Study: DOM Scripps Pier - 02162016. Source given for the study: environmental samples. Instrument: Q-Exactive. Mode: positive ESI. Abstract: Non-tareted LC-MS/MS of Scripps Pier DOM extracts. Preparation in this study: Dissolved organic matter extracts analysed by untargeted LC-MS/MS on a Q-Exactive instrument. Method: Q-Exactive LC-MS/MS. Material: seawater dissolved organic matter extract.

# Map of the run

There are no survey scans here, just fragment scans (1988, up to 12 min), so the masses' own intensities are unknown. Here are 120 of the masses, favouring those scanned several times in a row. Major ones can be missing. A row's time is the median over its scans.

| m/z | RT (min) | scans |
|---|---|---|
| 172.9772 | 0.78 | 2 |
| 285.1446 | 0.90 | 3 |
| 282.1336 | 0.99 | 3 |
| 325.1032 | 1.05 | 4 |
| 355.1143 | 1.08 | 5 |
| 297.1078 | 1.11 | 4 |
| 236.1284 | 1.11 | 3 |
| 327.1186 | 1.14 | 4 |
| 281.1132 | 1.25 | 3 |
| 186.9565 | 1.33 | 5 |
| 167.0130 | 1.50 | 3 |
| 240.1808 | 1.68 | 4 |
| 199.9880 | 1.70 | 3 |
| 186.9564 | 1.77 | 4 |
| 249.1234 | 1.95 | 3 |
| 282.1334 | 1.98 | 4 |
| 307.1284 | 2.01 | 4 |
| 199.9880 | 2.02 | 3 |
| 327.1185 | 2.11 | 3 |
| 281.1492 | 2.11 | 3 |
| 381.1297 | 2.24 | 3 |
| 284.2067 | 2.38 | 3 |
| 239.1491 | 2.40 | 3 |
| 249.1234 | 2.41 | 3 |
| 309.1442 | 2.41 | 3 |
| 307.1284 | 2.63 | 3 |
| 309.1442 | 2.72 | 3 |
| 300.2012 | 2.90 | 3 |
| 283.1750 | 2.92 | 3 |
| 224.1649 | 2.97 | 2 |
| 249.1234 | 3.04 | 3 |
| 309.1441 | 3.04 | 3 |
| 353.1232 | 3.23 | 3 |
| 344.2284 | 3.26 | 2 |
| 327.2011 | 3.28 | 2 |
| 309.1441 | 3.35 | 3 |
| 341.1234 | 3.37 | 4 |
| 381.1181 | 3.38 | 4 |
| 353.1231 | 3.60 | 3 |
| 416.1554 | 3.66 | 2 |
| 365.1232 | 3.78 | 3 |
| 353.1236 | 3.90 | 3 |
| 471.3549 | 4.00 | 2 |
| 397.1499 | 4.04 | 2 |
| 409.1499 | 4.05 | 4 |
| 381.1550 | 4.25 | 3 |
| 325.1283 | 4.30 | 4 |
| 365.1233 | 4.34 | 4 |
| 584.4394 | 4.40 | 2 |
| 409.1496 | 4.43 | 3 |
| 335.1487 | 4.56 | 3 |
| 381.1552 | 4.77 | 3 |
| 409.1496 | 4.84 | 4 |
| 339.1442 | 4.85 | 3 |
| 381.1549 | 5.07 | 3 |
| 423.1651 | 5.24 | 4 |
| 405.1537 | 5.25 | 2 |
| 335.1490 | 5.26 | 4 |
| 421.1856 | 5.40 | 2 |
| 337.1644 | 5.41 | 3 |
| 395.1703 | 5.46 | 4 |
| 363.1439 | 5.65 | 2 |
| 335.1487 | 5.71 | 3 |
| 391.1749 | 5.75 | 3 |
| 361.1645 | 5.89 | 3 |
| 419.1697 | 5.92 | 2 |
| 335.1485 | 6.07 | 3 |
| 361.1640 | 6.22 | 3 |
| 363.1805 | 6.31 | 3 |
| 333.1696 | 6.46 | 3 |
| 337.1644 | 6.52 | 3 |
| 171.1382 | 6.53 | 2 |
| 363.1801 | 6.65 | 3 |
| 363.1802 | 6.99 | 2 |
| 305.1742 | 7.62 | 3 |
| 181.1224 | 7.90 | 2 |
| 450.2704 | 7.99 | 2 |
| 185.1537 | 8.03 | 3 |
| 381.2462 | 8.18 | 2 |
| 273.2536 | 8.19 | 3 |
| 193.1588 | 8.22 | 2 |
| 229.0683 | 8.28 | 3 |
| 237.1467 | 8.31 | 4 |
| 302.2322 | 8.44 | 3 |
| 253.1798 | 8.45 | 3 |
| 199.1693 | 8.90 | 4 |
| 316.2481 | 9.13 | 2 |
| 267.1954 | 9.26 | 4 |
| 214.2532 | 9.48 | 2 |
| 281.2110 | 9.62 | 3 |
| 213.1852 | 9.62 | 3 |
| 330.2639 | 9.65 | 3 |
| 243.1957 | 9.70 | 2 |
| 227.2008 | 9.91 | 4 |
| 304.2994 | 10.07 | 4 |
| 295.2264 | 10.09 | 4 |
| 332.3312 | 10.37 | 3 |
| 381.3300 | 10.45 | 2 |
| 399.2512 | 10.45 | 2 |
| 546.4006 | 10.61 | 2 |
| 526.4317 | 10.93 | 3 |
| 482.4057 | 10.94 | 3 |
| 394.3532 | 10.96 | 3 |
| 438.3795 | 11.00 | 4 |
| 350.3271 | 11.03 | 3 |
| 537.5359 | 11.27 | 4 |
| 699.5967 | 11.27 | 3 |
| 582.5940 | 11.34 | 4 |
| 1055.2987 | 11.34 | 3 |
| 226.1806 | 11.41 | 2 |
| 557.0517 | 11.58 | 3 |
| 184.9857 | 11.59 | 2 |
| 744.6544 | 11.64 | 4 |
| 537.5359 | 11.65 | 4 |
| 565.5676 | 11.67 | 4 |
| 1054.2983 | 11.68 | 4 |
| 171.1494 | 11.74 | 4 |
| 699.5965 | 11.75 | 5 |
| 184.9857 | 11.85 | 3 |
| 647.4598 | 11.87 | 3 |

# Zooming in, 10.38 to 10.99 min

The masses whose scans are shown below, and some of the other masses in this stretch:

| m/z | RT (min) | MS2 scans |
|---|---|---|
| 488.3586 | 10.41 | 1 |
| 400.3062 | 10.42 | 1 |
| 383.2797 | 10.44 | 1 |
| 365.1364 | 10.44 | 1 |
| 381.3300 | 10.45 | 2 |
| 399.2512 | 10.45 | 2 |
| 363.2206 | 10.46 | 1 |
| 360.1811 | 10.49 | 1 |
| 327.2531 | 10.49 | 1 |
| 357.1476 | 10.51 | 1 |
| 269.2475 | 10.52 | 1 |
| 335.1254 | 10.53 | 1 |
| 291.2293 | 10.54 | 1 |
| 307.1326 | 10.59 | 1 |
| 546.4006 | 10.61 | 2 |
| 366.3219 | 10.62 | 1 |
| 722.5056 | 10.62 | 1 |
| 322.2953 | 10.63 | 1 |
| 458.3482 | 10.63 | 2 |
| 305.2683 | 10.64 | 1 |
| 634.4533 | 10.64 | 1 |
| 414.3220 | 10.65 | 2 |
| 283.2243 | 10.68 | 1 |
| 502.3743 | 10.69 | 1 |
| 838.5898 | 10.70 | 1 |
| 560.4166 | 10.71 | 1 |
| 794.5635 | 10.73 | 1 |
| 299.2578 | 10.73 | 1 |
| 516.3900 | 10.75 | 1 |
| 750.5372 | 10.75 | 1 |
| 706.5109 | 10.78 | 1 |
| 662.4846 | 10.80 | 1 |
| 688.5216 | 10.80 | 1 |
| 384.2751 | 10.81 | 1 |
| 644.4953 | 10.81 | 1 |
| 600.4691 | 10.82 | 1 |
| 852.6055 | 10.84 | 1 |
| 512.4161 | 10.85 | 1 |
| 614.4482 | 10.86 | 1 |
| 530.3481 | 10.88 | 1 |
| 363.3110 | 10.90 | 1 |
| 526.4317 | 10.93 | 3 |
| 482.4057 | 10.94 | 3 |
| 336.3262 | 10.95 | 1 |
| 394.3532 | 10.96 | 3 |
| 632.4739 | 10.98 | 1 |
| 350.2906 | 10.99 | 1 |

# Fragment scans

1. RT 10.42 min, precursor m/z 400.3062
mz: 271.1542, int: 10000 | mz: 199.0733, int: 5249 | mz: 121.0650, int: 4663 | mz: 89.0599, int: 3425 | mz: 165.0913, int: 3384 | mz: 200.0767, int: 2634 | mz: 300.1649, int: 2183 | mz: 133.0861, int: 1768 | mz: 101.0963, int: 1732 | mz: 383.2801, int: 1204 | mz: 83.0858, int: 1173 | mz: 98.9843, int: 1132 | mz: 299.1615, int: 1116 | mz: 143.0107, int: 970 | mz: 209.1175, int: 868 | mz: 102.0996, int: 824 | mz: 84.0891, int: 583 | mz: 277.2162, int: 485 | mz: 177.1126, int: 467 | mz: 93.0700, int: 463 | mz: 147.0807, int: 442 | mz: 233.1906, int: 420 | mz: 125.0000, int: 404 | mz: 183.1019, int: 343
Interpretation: Tentatively Triton X-45(n=4), CC(C)(C)CC(C)(C)c1ccc(OCCOCCOCCOCCO)cc1 or a related isomer (C22H38O5, [M+NH4]+). Estimated probability 0.51.
Assigned peaks: 383.2801: C22H39O5+ loss of NH3; 271.1542: C14H23O5+; 209.1175: C12H17O3+; 165.0913: C10H13O2+; 147.0807: C10H11O+; 121.0650: C8H9O+; 101.0963: C6H13O+; 93.0700: C7H9+; 83.0858: C6H11+
Possible structures for C22H38O5 [M+NH4]+ (probability): Triton X-45(n=4), CC(C)(C)CC(C)(C)c1ccc(OCCOCCOCCOCCO)cc1: 0.35; not listed: 0.65

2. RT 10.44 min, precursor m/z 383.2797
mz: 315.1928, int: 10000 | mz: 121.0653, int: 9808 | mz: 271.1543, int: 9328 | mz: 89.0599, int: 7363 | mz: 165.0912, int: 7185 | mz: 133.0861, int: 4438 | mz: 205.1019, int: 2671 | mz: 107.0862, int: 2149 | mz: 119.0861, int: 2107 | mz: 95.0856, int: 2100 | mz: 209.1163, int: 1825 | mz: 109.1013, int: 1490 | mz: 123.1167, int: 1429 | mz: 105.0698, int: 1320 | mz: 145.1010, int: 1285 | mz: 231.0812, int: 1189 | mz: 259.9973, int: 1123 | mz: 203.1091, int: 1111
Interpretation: Comes out with scan 1, and together they fit one molecule, C22H38O5, as [M+NH4]+ there and [M+H]+ here. So this ion is probably C22H39O5+.
Assigned peaks: 271.1543: C14H23O5+; 165.0912: C10H13O2+; 145.1010: C11H13+; 123.1167: C9H15+; 121.0653: C8H9O+; 119.0861: C9H11+; 109.1013: C8H13+; 107.0862: C8H11+; 105.0698: C8H9+; 95.0856: C7H11+
Possible structures for C22H38O5 [M+H]+ (probability): Unoprostone, CCCCCCCC(=O)CCC1C(O)CC(O)C1CC=CCCCC(=O)O: 0.13; not listed: 0.87

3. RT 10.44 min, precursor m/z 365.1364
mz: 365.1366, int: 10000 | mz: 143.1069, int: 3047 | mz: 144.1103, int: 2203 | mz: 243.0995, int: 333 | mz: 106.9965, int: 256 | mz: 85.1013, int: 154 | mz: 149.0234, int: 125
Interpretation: C20H22NaO5+; most likely C20H22O5 as [M+Na]+. No structure assigned. A better scan would help confirm this. Estimated probability 0.83.
Assigned peaks: 365.1366: C20H22NaO5+ (precursor); 243.0995: C13H16NaO3+; 149.0234: C8H5O3+; 143.1069: C8H15O2+; 85.1013: C6H13+

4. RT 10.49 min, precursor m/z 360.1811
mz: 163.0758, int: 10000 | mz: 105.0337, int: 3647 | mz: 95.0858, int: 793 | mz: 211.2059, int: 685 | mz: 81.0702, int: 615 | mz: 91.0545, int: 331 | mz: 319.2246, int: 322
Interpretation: Elutes with scan 3, and together they fit one molecule, C20H22O5, as [M+Na]+ there and [M+NH4]+ here. Tentatively Di(propylene glycol) dibenzoate, CC(COCC(C)OC(=O)c1ccccc1)OC(=O)c1ccccc1 (C20H22O5, [M+NH4]+). Estimated probability 0.60. Class: Benzene and substituted derivatives.
Assigned peaks: 163.0758: C10H11O2+; 105.0337: C7H5O+; 95.0858: C7H11+; 81.0702: C6H9+
Possible structures for C20H22O5 [M+NH4]+ (probability): Di(propylene glycol) dibenzoate, CC(COCC(C)OC(=O)c1ccccc1)OC(=O)c1ccccc1: 0.60; 2-(2-benzoyloxypropoxy)propyl benzoate, CC(COC(=O)c1ccccc1)OCC(C)OC(=O)c1ccccc1: 0.14; 2-(1-benzoyloxypropan-2-yloxy)propyl benzoate, CC(COC(=O)c1ccccc1)OC(C)COC(=O)c1ccccc1: 0.06; 3-(3-benzoyloxypropoxy)propyl benzoate, O=C(OCCCOCCCOC(=O)c1ccccc1)c1ccccc1: 0.04; not listed: 0.16

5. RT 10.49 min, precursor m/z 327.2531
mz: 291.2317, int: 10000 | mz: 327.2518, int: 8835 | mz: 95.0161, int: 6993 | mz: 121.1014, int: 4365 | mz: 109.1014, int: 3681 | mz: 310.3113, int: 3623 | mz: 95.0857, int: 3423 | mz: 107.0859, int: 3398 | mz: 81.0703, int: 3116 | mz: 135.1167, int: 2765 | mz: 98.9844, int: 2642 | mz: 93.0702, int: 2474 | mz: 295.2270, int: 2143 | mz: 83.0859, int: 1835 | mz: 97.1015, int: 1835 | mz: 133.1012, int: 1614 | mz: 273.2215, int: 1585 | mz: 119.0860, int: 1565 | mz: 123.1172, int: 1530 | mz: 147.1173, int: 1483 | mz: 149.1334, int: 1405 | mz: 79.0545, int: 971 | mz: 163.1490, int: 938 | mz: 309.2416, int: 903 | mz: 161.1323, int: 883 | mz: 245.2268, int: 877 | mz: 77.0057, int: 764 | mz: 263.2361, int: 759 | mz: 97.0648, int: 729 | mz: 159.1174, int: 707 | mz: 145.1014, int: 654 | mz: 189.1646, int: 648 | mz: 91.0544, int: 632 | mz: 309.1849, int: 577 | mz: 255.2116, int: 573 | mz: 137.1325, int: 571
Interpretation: The ion is C19H35O4+. A better scan would help confirm this. Estimated probability 0.97.
Assigned peaks: 327.2518: C19H35O4+ (precursor); 295.2270: C18H31O3+ loss of CH4O; 291.2317: C19H31O2+ loss of 2 H2O; 273.2215: C19H29O+ loss of 3 H2O; 255.2116: C19H27+; 245.2268: C18H29+; 163.1490: C12H19+; 161.1323: C12H17+; 159.1174: C12H15+; 149.1334: C11H17+; 147.1173: C11H15+; 145.1014: C11H13+; 137.1325: C10H17+; 135.1167: C10H15+; 133.1012: C10H13+; 123.1172: C9H15+; 121.1014: C9H13+; 119.0860: C9H11+; 109.1014: C8H13+; 107.0859: C8H11+; 97.1015: C7H13+; 97.0648: C6H9O+; 95.0857: C7H11+; 93.0702: C7H9+; 91.0544: C7H7+; 83.0859: C6H11+; 81.0703: C6H9+; 79.0545: C6H7+

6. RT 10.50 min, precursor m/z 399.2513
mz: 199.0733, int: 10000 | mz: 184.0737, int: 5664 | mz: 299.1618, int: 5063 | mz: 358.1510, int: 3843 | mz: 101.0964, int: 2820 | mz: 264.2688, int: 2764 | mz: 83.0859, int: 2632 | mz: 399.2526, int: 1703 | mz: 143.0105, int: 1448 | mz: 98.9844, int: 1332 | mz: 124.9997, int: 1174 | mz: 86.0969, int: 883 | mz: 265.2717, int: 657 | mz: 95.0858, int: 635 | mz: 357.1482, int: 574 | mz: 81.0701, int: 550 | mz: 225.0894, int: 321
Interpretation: Candidate ion formulas, none certain: C18H40O7P+, score 0.50. Top candidate: [M+H]+ of C18H39O7P. If C18H40O7P+: assigned ions: 299.1618 C12H28O6P+, 199.0733 C6H16O5P+, 143.0105 C2H8O5P+, 124.9997 C2H6O4P+, 101.0964 C6H13O+, 98.9844 H4O4P+, 95.0858 C7H11+, 83.0859 C6H11+, 81.0701 C6H9+.

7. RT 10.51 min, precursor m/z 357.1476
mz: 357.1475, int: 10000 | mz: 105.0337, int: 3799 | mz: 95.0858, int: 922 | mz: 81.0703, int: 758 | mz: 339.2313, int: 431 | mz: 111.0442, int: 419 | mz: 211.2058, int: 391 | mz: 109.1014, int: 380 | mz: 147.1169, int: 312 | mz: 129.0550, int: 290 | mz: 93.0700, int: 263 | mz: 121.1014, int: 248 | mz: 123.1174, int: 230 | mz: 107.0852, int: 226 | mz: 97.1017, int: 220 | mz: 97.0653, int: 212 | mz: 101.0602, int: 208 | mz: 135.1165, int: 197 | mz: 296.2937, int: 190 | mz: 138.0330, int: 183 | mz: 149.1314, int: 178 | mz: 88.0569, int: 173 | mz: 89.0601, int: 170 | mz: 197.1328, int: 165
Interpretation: Fragments with one fitting formula: 147.1169 C11H15+, 135.1165 C10H15+, 129.0550 C6H9O3+, 123.1174 C9H15+, 121.1014 C9H13+, 111.0442 C6H7O2+, 109.1014 C8H13+, 107.0852 C8H11+, 101.0602 C5H9O2+, 97.1017 C7H13+, 97.0653 C6H9O+, 95.0858 C7H11+, 93.0700 C7H9+, 81.0703 C6H9+. Candidate ion formulas, none certain: C24H21O3+, score 0.12.

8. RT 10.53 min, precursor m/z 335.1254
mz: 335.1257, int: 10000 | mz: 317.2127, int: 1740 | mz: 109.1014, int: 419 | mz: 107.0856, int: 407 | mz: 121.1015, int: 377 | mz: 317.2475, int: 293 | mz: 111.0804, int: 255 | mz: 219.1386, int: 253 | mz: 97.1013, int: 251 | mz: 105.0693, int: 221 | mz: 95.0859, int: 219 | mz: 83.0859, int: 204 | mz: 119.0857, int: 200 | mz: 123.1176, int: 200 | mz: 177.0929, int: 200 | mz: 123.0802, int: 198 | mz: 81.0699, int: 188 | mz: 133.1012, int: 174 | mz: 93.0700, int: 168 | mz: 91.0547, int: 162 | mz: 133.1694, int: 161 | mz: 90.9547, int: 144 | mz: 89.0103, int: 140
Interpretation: The ion is C19H20NaO4+. Estimated probability 0.98. Class: Benzene and substituted derivatives. This ion alone may not settle the call.
Assigned peaks: 335.1257: C19H20NaO4+ (precursor); 133.1012: C10H13+; 123.1176: C9H15+; 123.0802: C8H11O+; 121.1015: C9H13+; 119.0857: C9H11+; 111.0804: C7H11O+; 109.1014: C8H13+; 107.0856: C8H11+; 105.0693: C8H9+; 97.1013: C7H13+; 95.0859: C7H11+; 93.0700: C7H9+; 91.0547: C7H7+; 83.0859: C6H11+; 81.0699: C6H9+

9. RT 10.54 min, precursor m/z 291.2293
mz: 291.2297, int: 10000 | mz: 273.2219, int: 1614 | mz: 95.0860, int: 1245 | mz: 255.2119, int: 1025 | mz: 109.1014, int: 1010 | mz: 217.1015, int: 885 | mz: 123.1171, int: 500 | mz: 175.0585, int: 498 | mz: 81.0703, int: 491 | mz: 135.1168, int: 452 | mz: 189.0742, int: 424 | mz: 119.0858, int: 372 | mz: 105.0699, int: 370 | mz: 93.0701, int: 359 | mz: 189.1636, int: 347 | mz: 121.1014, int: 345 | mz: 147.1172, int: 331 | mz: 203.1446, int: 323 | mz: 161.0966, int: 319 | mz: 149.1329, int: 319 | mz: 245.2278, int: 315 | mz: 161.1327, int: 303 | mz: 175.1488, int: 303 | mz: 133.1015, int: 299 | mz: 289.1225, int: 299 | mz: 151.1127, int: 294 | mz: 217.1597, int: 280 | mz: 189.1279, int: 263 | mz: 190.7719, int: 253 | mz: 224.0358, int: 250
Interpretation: The ion is C17H32NaO2+. This ion alone may not settle the call.

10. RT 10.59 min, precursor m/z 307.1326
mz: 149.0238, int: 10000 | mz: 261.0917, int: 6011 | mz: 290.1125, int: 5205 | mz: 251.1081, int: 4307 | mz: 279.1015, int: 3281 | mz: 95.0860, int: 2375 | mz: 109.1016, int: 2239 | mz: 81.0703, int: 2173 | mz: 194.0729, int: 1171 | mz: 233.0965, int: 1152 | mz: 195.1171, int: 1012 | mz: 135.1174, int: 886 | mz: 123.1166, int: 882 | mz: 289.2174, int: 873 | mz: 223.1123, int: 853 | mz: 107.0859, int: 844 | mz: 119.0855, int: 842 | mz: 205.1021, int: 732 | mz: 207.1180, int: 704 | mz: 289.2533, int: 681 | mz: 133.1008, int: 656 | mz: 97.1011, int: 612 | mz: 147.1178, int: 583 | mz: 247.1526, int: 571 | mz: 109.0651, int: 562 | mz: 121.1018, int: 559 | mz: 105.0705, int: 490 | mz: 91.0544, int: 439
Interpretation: Neutral losses: C2H4 to 279.1015, C2H6O to 261.0917. Fragments with one fitting formula: 135.1174 C10H15+, 133.1008 C10H13+, 123.1166 C9H15+, 121.1018 C9H13+, 119.0855 C9H11+, 109.1016 C8H13+, 109.0651 C7H9O+, 107.0859 C8H11+, 97.1011 C7H13+, 95.0860 C7H11+, 81.0703 C6H9+.

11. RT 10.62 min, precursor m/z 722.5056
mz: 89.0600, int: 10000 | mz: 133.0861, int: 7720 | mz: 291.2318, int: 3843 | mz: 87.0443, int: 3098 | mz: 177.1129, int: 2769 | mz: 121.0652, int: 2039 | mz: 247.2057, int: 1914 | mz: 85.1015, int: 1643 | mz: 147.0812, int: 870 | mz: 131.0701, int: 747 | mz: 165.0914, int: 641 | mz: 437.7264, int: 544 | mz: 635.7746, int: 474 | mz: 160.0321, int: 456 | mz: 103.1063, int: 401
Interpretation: Tentatively CCCCCCCCCc1ccc(OCCOCCOCCOCCOCCOCCOCCOCCOCCOCCOCCO)cc1 or a related isomer (C37H68O12, [M+NH4]+). Estimated probability 0.52. Class: Phenol ethers.
Assigned peaks: 291.2318: C19H31O2+; 247.2057: C17H27O+; 177.1129: C8H17O4+; 165.0914: C10H13O2+; 147.0812: C10H11O+; 133.0861: C6H13O3+; 131.0701: C6H11O3+; 121.0652: C8H9O+; 89.0600: C4H9O2+; 87.0443: C4H7O2+; 85.1015: C6H13+
Possible structures for C37H68O12 [M+NH4]+ (probability): CCCCCCCCCc1ccc(OCCOCCOCCOCCOCCOCCOCCOCCOCCOCCOCCO)cc1: 0.37; CCCCCCC(C)(C)c1ccc(OCCOCCOCCOCCOCCOCCOCCOCCOCCOCCOCCO)cc1: 0.11; CCC(C)CCC(CC)c1ccc(OCCOCCOCCOCCOCCOCCOCCOCCOCCOCCOCCO)cc1: 0.06; not listed: 0.46

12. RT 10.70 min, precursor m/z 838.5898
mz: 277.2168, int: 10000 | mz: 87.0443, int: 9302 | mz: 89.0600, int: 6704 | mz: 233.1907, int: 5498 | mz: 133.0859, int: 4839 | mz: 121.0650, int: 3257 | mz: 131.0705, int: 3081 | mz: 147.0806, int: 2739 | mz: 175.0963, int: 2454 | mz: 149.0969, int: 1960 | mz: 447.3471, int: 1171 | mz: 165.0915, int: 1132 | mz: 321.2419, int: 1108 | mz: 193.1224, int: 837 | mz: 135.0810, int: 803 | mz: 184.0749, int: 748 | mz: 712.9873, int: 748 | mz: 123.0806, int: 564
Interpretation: Best ion formula, uncertain: C43H84NO14+. Estimated probability 0.67.
Assigned peaks: 447.3471: C28H47O4+; 321.2419: C20H33O3+; 277.2168: C18H29O2+; 233.1907: C16H25O+; 193.1224: C12H17O2+; 175.0963: C8H15O4+; 165.0915: C10H13O2+; 149.0969: C10H13O+; 147.0806: C10H11O+; 135.0810: C9H11O+; 133.0859: C6H13O3+; 131.0705: C6H11O3+; 123.0806: C8H11O+; 121.0650: C8H9O+; 89.0600: C4H9O2+; 87.0443: C4H7O2+

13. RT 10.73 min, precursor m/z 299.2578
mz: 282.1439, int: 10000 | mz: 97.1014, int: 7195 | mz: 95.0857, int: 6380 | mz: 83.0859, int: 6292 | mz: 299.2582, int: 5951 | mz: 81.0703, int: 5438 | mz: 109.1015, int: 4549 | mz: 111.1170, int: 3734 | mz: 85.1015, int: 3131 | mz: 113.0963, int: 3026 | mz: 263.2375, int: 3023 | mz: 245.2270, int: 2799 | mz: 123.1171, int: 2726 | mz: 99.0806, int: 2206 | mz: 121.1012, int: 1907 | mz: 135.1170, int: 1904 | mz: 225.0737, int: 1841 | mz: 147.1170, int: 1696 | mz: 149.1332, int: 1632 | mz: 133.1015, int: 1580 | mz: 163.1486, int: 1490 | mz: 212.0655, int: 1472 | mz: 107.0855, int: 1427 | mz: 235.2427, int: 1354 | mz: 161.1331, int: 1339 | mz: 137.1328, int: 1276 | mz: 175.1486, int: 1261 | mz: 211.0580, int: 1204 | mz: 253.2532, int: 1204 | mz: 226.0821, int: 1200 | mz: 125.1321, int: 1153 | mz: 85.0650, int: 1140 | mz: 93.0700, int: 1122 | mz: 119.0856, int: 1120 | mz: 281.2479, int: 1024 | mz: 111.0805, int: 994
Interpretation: C18H35O3+; most likely C18H34O3 as [M+H]+. No structure assigned. Estimated probability 0.78.
Assigned peaks: 299.2582: C18H35O3+ (precursor); 281.2479: C18H33O2+ loss of H2O; 263.2375: C18H31O+ loss of 2 H2O; 253.2532: C17H33O+ loss of CH2O2; 245.2270: C18H29+ loss of 3 H2O; 235.2427: C17H31+ loss of CH2O2 + H2O; 163.1486: C12H19+; 161.1331: C12H17+; 149.1332: C11H17+; 147.1170: C11H15+; 137.1328: C10H17+; 135.1170: C10H15+; 133.1015: C10H13+; 125.1321: C9H17+; 123.1171: C9H15+; 121.1012: C9H13+; 119.0856: C9H11+; 113.0963: C7H13O+; 111.1170: C8H15+; 111.0805: C7H11O+; 109.1015: C8H13+; 107.0855: C8H11+; 99.0806: C6H11O+; 97.1014: C7H13+; 95.0857: C7H11+; 93.0700: C7H9+; 85.1015: C6H13+; 85.0650: C5H9O+; 83.0859: C6H11+; 81.0703: C6H9+
Possible structures for C18H34O3 [M+H]+ (probability): FA 18:1+1O, CCCCCCCCC1OC1CCCCCCCC(=O)O: 0.30; 10-Oxooctadecanoic acid, CCCCCCCCC(=O)CCCCCCCCC(=O)O: 0.05; 12-Oxooctadecanoic acid, CCCCCCC(=O)CCCCCCCCCCC(=O)O: 0.04; not listed: 0.61

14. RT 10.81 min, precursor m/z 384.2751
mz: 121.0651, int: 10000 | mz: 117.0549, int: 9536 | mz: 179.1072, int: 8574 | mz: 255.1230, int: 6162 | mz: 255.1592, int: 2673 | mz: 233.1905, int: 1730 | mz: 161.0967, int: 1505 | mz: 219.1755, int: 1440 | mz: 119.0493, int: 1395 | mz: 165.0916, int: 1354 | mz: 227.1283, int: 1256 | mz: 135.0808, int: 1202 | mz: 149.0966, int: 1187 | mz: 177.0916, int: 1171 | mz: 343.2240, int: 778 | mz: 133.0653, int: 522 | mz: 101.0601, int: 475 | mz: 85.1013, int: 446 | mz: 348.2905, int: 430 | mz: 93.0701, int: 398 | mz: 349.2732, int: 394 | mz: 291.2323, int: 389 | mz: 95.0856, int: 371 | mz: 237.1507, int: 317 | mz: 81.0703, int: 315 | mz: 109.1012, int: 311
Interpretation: C21H38NO5+; most likely C21H34O5 as [M+NH4]+. No structure assigned. A better scan would help confirm this. Estimated probability 0.83.
Assigned peaks: 255.1592: C14H23O4+; 255.1230: C13H19O5+; 233.1905: C16H25O+; 227.1283: C12H19O4+; 219.1755: C15H23O+; 179.1072: C11H15O2+; 177.0916: C11H13O2+; 165.0916: C10H13O2+; 161.0967: C11H13O+; 149.0966: C10H13O+; 135.0808: C9H11O+; 133.0653: C9H9O+; 121.0651: C8H9O+; 119.0493: C8H7O+; 117.0549: C5H9O3+; 101.0601: C5H9O2+; 85.1013: C6H13+

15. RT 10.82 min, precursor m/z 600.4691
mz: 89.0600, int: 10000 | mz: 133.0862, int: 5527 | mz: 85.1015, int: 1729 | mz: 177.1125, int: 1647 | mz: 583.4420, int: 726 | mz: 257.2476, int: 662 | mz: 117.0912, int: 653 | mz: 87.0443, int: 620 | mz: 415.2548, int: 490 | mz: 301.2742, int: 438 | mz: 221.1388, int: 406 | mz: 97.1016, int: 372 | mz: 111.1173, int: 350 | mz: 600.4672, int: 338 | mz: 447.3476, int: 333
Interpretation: Tentatively CCCCCCCCCCOCC(C)OCC(C)OCCOCCOCCOCCOCCOCCOCCO or a related isomer (C30H62O10, [M+NH4]+). Estimated probability 0.50.
Assigned peaks: 600.4672: C30H66NO10+ (precursor); 583.4420: C30H63O10+ loss of NH3; 415.2548: C18H39O10+; 301.2742: C18H37O3+; 257.2476: C16H33O2+; 221.1388: C10H21O5+; 177.1125: C8H17O4+; 133.0862: C6H13O3+; 117.0912: C6H13O2+; 89.0600: C4H9O2+; 87.0443: C4H7O2+; 85.1015: C6H13+

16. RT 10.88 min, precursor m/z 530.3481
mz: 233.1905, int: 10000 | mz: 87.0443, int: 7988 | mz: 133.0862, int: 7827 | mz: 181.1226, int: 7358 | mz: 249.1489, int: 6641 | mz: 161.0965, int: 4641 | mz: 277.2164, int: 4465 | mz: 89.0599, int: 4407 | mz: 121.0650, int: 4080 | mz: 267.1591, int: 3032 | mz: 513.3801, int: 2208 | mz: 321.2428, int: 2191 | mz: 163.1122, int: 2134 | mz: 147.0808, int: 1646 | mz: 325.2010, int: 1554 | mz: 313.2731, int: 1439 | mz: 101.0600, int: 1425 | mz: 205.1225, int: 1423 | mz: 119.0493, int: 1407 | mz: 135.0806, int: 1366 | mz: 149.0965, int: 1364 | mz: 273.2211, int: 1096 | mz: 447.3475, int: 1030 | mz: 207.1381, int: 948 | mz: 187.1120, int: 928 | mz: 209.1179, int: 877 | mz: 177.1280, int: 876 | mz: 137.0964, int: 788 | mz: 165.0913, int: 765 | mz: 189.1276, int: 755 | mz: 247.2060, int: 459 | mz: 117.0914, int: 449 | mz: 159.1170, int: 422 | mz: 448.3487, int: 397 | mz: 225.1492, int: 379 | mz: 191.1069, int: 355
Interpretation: Fragments with one fitting formula: 163.1122 C11H15O+, 149.0965 C10H13O+, 137.0964 C9H13O+, 135.0806 C9H11O+, 133.0862 C6H13O3+, 121.0650 C8H9O+, 101.0600 C5H9O2+, 89.0599 C4H9O2+, 87.0443 C4H7O2+. Possible markers: 133.0862 (polyethylene glycol unit), 89.0599 (polyethylene glycol unit).

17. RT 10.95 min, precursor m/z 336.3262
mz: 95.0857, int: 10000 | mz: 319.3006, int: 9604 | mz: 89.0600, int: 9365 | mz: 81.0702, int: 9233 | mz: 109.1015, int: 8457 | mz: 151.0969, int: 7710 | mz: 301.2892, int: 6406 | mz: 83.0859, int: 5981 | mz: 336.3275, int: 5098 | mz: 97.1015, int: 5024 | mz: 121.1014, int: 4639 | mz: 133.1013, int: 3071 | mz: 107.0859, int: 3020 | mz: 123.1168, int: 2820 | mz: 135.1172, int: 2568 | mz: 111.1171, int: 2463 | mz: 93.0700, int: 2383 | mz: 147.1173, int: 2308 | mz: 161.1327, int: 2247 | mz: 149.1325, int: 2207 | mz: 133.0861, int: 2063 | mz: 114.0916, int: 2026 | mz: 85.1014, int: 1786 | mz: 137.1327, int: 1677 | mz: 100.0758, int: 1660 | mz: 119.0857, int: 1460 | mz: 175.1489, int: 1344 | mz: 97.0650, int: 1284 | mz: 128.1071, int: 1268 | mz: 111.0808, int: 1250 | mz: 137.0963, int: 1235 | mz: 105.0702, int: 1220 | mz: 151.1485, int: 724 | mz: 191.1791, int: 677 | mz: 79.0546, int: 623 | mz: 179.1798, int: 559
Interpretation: Best ion formula, uncertain: C22H42NO+. Estimated probability 0.87.
Assigned peaks: 336.3275: C22H42NO+ (precursor); 319.3006: C22H39O+ loss of NH3; 301.2892: C22H37+ loss of H2O + NH3; 191.1791: C14H23+; 179.1798: C13H23+; 175.1489: C13H19+; 161.1327: C12H17+; 151.1485: C11H19+; 149.1325: C11H17+; 147.1173: C11H15+; 137.1327: C10H17+; 137.0963: C9H13O+; 135.1172: C10H15+; 133.1013: C10H13+; 128.1071: C7H14NO+; 123.1168: C9H15+; 121.1014: C9H13+; 119.0857: C9H11+; 114.0916: C6H12NO+; 111.1171: C8H15+; 111.0808: C7H11O+; 109.1015: C8H13+; 107.0859: C8H11+; 105.0702: C8H9+; 100.0758: C5H10NO+; 97.1015: C7H13+; 97.0650: C6H9O+; 95.0857: C7H11+; 93.0700: C7H9+; 85.1014: C6H13+; 83.0859: C6H11+; 81.0702: C6H9+; 79.0546: C6H7+

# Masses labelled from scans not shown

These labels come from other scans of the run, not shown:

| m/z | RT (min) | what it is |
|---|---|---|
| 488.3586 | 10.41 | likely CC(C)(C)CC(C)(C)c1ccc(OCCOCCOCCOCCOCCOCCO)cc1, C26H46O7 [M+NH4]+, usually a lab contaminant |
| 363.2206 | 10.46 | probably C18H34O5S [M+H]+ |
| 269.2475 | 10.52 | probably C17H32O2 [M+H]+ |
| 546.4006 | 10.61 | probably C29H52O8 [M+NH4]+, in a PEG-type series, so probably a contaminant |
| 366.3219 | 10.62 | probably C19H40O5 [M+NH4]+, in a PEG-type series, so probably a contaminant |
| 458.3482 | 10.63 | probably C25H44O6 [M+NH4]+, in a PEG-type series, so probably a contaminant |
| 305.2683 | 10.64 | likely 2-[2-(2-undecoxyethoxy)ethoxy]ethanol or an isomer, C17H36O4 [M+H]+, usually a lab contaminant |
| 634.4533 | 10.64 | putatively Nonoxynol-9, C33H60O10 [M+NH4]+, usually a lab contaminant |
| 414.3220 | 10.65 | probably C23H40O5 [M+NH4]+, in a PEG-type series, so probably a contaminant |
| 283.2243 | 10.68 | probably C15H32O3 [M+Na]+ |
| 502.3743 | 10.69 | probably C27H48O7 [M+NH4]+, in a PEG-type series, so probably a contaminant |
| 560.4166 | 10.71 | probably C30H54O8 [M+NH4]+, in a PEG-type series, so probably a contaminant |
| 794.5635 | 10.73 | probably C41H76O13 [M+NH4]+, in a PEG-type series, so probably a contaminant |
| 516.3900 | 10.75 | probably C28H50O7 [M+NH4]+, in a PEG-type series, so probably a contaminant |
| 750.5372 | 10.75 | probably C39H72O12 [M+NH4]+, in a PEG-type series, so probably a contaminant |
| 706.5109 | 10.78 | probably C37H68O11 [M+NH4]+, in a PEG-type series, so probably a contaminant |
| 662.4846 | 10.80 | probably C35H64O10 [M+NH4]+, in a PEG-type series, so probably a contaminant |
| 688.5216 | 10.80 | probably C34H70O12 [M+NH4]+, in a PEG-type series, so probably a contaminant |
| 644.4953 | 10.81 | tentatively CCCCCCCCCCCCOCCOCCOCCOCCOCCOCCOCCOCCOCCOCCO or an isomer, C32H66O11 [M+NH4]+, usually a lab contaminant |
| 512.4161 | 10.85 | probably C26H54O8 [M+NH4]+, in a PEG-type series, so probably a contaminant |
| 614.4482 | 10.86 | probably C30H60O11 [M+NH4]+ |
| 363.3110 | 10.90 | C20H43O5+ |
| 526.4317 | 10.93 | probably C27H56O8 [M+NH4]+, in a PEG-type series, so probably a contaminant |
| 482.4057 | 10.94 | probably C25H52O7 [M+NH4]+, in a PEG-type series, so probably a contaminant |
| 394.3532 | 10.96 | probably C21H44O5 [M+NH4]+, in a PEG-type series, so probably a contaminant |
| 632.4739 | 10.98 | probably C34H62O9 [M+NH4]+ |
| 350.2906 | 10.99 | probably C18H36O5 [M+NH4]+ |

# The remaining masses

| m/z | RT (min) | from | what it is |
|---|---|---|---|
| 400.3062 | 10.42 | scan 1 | tentatively Triton X-45(n=4) or an isomer, C22H38O5 [M+NH4]+, usually a lab contaminant |
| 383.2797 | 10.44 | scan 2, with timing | probably [M+H]+ of the molecule that gives 400.3062 (tentatively Triton X-45(n=4) or an isomer), usually a lab contaminant |
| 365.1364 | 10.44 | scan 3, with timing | probably [M+Na]+ of the molecule that gives 360.1811 (tentatively Di(propylene glycol) dibenzoate), usually a lab contaminant |
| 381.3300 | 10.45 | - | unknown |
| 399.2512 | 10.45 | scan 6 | unknown |
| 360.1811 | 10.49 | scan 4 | tentatively Di(propylene glycol) dibenzoate, C20H22O5 [M+NH4]+, usually a lab contaminant |
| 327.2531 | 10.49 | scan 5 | probably C19H35O4+ |
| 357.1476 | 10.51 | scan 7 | unknown |
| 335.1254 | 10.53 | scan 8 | probably C19H20NaO4+ |
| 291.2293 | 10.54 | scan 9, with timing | probably [M+Na]+ of the molecule that gives 269.2475 (C17H32O2) |
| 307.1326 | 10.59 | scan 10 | unknown |
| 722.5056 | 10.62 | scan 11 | tentatively CCCCCCCCCc1ccc(OCCOCCOCCOCCOCCOCCOCCOCCOCCOCCOCCO)cc1 or an isomer, C37H68O12 [M+NH4]+, usually a lab contaminant |
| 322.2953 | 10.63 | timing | probably [M+NH4]+ of the molecule that gives 305.2683 (likely 2-[2-(2-undecoxyethoxy)ethoxy]ethanol or an isomer), usually a lab contaminant |
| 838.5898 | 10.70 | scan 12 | tentatively C43H84NO14+, in a PEG-type series, so probably a contaminant |
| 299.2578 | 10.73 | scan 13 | probably C18H34O3 [M+H]+ |
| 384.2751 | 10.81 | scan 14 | probably C21H34O5 [M+NH4]+ |
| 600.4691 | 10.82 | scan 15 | tentatively CCCCCCCCCCOCC(C)OCC(C)OCCOCCOCCOCCOCCOCCOCCO or an isomer, C30H62O10 [M+NH4]+, usually a lab contaminant |
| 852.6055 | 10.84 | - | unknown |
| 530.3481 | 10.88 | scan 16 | unknown |
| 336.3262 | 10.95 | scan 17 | tentatively C22H42NO+ |

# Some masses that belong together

- At 10.42 min, 2 masses probably come from one molecule, tentatively Triton X-45(n=4) or an isomer (C22H38O5), usually a lab contaminant: 400.3062 [M+NH4]+ and 383.2797 [M+H]+.
- At 10.49 min, 2 masses probably come from one molecule, tentatively Di(propylene glycol) dibenzoate (C20H22O5), usually a lab contaminant: 360.1811 [M+NH4]+ and 365.1364 [M+Na]+.
- At 10.52 min, 2 masses probably come from one molecule, C17H32O2: 269.2475 [M+H]+ and 291.2293 [M+Na]+.
- At 10.64 min, 2 masses probably come from one molecule, likely 2-[2-(2-undecoxyethoxy)ethoxy]ethanol or an isomer (C17H36O4), usually a lab contaminant: 305.2683 [M+H]+ and 322.2953 [M+NH4]+.